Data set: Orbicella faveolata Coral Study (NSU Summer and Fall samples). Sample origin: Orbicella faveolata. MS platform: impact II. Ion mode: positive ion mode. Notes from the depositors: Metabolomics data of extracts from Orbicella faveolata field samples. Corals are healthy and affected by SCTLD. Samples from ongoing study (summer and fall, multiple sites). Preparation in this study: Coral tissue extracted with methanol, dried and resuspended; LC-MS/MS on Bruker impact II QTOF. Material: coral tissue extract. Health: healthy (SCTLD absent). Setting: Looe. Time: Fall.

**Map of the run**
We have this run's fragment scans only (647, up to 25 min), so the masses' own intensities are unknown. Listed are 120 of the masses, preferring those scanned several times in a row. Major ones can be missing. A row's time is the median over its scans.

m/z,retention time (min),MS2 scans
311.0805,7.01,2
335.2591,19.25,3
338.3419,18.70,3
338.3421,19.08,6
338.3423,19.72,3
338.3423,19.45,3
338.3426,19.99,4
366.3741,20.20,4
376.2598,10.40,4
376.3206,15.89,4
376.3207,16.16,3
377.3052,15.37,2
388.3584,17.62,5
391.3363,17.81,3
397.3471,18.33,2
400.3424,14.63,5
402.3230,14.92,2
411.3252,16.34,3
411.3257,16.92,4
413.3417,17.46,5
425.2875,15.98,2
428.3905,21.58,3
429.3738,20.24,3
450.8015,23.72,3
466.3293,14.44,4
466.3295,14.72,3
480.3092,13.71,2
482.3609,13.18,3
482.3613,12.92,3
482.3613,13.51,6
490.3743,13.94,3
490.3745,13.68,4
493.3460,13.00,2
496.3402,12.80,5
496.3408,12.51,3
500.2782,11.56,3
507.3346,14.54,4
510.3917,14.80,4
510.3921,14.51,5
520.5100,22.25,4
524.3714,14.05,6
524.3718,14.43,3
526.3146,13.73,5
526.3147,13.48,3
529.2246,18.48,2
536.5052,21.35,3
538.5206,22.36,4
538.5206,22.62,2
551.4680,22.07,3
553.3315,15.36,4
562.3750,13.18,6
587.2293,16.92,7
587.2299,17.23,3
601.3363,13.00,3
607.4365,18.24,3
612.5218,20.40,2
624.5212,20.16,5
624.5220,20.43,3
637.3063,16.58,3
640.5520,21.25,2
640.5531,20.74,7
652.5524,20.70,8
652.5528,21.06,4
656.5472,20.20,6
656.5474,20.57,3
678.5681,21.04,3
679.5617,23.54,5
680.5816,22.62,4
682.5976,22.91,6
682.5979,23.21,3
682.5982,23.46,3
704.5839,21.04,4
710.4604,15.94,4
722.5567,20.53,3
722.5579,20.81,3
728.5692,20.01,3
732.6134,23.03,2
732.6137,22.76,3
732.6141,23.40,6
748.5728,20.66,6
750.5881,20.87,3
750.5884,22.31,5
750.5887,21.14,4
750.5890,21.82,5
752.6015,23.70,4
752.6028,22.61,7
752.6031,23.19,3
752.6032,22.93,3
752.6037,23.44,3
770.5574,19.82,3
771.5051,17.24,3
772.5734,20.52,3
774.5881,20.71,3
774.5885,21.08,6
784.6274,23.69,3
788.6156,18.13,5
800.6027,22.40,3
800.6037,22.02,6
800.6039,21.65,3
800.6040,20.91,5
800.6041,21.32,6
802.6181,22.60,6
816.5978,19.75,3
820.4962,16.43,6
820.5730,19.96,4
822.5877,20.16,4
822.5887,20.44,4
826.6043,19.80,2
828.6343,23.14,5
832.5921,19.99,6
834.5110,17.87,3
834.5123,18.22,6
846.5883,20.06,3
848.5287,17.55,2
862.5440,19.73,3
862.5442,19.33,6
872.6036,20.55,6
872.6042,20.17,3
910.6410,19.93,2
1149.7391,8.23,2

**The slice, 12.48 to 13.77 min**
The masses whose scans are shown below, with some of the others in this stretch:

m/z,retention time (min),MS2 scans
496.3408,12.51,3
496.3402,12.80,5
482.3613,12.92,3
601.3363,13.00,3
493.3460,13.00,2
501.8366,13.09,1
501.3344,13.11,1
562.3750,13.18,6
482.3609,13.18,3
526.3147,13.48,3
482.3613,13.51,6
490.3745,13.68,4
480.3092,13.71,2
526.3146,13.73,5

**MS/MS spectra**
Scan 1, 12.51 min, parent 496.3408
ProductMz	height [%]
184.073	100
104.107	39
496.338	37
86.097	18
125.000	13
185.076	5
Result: lysophosphatidylcholine; LPC 16:0; C24H50NO7P; [M+H]+.
Annotated peaks:
86.097: C5H12N+
104.107: C5H14NO+
125.000: C2H6O4P+
496.338: C24H51NO7P+ precursor

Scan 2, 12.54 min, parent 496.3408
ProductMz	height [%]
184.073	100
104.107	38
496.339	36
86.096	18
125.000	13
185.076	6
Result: Level 3: LPC 16:0 | C24H50NO7P | [M+H]+.
Annotated peaks:
86.096: C5H12N+
104.107: C5H14NO+
125.000: C2H6O4P+
496.339: C24H51NO7P+ precursor

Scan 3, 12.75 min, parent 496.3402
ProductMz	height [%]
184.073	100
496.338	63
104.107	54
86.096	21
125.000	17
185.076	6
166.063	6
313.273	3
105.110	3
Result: Level 3: LPC 16:0 | C24H50NO7P | [M+H]+.
Annotated peaks:
86.096: C5H12N+
104.107: C5H14NO+
125.000: C2H6O4P+
166.063: C5H13NO3P+
496.338: C24H51NO7P+ precursor

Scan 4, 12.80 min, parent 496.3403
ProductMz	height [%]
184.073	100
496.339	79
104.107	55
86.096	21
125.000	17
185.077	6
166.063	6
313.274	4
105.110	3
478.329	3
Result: Lipid: LPC 16:0 (C24H50NO7P, [M+H]+).
Annotated peaks:
86.096: C5H12N+
104.107: C5H14NO+
125.000: C2H6O4P+
166.063: C5H13NO3P+
496.339: C24H51NO7P+ precursor

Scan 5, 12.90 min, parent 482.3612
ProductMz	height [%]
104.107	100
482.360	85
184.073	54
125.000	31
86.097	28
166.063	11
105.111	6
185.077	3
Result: C24H52NO6P, seen as [M+H]+: LPC O-16:0.
Annotated peaks:
86.097: C5H12N+
104.107: C5H14NO+
125.000: C2H6O4P+
166.063: C5H13NO3P+
482.360: C24H53NO6P+ precursor

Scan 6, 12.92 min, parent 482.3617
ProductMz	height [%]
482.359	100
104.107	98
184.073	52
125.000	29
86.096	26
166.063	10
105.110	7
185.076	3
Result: LPC O-16:0, C24H52NO6P, [M+H]+ (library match). Belongs to ether lysophosphatidylcholine.
Annotated peaks:
86.096: C5H12N+
104.107: C5H14NO+
125.000: C2H6O4P+
166.063: C5H13NO3P+
482.359: C24H53NO6P+ precursor

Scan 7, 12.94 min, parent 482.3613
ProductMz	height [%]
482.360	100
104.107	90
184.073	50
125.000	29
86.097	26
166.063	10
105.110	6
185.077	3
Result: LPC O-16:0, C24H52NO6P, [M+H]+ (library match). The spectrum gives chain length, not branching or attachment site. (ether lysophosphatidylcholine).
Annotated peaks:
86.097: C5H12N+
104.107: C5H14NO+
125.000: C2H6O4P+
166.063: C5H13NO3P+
482.360: C24H53NO6P+ precursor

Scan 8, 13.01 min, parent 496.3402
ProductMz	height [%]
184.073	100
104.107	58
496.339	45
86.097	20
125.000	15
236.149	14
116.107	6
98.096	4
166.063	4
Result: [M+H]+ of LPC 16:0, C24H50NO7P (rule-based lipid annotation). The spectrum gives chain length, not branching or attachment site.
Annotated peaks:
86.097: C5H12N+
98.096: C6H12N+
104.107: C5H14NO+
116.107: C6H14NO+
125.000: C2H6O4P+
166.063: C5H13NO3P+
496.339: C24H51NO7P+ precursor

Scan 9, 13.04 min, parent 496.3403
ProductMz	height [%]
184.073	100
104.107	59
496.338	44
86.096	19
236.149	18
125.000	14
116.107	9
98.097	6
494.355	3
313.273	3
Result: Fragments are those of a lysophosphatidylcholine. Mass fits LPC 16:0, C24H50NO7P, as [M+H]+.
Annotated peaks:
86.096: C5H12N+
98.097: C6H12N+
104.107: C5H14NO+
116.107: C6H14NO+
125.000: C2H6O4P+
496.338: C24H51NO7P+ precursor

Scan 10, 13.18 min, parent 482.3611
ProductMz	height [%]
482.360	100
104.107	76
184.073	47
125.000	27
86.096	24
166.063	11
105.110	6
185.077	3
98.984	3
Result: [M+H]+ of LPC O-16:0, C24H52NO6P; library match, given at the level the spectrum supports. Branching and the place of the chain on the backbone are not determined.
Annotated peaks:
86.096: C5H12N+
98.984: H4O4P+
104.107: C5H14NO+
125.000: C2H6O4P+
166.063: C5H13NO3P+
482.360: C24H53NO6P+ precursor

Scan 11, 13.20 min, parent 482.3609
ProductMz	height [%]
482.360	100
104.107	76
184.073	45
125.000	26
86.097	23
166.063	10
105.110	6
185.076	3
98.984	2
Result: LPC O-16:0, C24H52NO6P, [M+H]+ (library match). Compound class: ether lysophosphatidylcholine.
Annotated peaks:
86.097: C5H12N+
98.984: H4O4P+
104.107: C5H14NO+
125.000: C2H6O4P+
166.063: C5H13NO3P+
482.360: C24H53NO6P+ precursor

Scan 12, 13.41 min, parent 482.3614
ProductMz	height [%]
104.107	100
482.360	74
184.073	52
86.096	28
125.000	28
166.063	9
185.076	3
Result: C24H52NO6P, seen as [M+H]+: LPC O-16:0. The spectrum gives chain length, not branching or attachment site.
Annotated peaks:
86.096: C5H12N+
104.107: C5H14NO+
125.000: C2H6O4P+
166.063: C5H13NO3P+
482.360: C24H53NO6P+ precursor

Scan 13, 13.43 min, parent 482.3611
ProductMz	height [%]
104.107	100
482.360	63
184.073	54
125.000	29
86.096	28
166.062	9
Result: Lipid LPC O-16:0 (C24H52NO6P, [M+H]+), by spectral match.
Annotated peaks:
86.096: C5H12N+
104.107: C5H14NO+
125.000: C2H6O4P+
166.062: C5H13NO3P+
482.360: C24H53NO6P+ precursor

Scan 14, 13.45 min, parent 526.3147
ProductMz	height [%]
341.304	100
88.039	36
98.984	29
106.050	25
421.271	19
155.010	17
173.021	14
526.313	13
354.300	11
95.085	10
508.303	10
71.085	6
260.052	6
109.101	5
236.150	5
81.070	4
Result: Tentative: LPS 18:0 (C24H48NO9P, [M+H]+). Compound class: lysophosphatidylserine.
Annotated peaks:
95.085: C7H11+
98.984: H4O4P+
106.050: C3H8NO3+
109.101: C8H13+
155.010: C3H8O5P+
173.021: C3H10O6P+
341.304: C21H41O3+
354.300: C21H40NO3+
421.271: C21H42O6P+
526.313: C24H49NO9P+ precursor

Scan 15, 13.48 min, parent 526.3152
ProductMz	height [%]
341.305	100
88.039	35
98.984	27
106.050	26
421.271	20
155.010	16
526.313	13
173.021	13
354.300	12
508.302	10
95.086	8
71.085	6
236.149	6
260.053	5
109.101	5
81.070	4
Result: [M+H]+ of C24H48NO9P. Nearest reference: LPS 18:0; the fit is partial.
Annotated peaks:
95.086: C7H11+
98.984: H4O4P+
106.050: C3H8NO3+
109.101: C8H13+
155.010: C3H8O5P+
173.021: C3H10O6P+
260.053: C6H15NO8P+
341.305: C21H41O3+
354.300: C21H40NO3+
421.271: C21H42O6P+
526.313: C24H49NO9P+ precursor

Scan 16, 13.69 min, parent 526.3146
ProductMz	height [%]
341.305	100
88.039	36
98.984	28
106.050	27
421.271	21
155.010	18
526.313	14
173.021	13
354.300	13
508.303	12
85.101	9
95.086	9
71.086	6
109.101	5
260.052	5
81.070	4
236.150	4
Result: Tentative: LPS 18:0 (C24H48NO9P, [M+H]+).
Annotated peaks:
95.086: C7H11+
98.984: H4O4P+
106.050: C3H8NO3+
109.101: C8H13+
155.010: C3H8O5P+
173.021: C3H10O6P+
341.305: C21H41O3+
354.300: C21H40NO3+
421.271: C21H42O6P+
526.313: C24H49NO9P+ precursor

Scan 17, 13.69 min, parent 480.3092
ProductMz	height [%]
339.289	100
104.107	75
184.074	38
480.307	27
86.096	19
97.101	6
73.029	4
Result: Ion formula C23H47NO7P+; adduct and structure open. Class: Glycerophospholipids.
Annotated peaks:
86.096: C5H12N+
97.101: C7H13+
104.107: C5H14NO+
339.289: C21H39O3+
480.307: C23H47NO7P+ precursor

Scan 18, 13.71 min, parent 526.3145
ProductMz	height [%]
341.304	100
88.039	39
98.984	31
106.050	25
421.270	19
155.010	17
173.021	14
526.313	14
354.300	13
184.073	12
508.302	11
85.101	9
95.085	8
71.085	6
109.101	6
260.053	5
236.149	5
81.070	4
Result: [M+H]+ of C24H48NO9P. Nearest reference: LPS 18:0; the fit is partial.
Annotated peaks:
95.085: C7H11+
98.984: H4O4P+
106.050: C3H8NO3+
109.101: C8H13+
155.010: C3H8O5P+
173.021: C3H10O6P+
341.304: C21H41O3+
354.300: C21H40NO3+
421.270: C21H42O6P+
526.313: C24H49NO9P+ precursor

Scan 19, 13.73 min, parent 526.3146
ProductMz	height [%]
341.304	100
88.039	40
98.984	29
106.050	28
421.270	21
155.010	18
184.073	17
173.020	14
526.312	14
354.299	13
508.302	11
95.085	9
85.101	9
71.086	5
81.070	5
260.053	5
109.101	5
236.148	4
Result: Tentative: LPS 18:0 (C24H48NO9P, [M+H]+). The spectrum gives chain length, not branching or attachment site. Belongs to lysophosphatidylserine.
Annotated peaks:
95.085: C7H11+
98.984: H4O4P+
106.050: C3H8NO3+
109.101: C8H13+
155.010: C3H8O5P+
173.020: C3H10O6P+
341.304: C21H41O3+
354.299: C21H40NO3+
421.270: C21H42O6P+
526.312: C24H49NO9P+ precursor

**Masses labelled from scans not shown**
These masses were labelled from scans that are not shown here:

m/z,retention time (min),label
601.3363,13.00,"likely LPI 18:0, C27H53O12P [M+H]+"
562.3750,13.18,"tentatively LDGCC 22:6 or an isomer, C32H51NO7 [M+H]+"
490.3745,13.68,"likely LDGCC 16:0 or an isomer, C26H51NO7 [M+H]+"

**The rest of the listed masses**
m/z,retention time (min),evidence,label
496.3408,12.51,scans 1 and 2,"LPC 16:0, C24H50NO7P [M+H]+"
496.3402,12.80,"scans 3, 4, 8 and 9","LPC 16:0, C24H50NO7P [M+H]+"
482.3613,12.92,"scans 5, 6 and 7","putatively LPC O-16:0, C24H52NO6P [M+H]+"
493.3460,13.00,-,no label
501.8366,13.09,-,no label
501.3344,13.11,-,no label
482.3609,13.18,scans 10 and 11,"putatively LPC O-16:0, C24H52NO6P [M+H]+"
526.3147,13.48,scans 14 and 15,"tentatively LPS 18:0 or an isomer, C24H48NO9P [M+H]+"
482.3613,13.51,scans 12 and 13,"putatively LPC O-16:0, C24H52NO6P [M+H]+"
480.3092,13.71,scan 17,C23H47NO7P+
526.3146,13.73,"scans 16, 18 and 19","tentatively LPS 18:0 or an isomer, C24H48NO9P [M+H]+"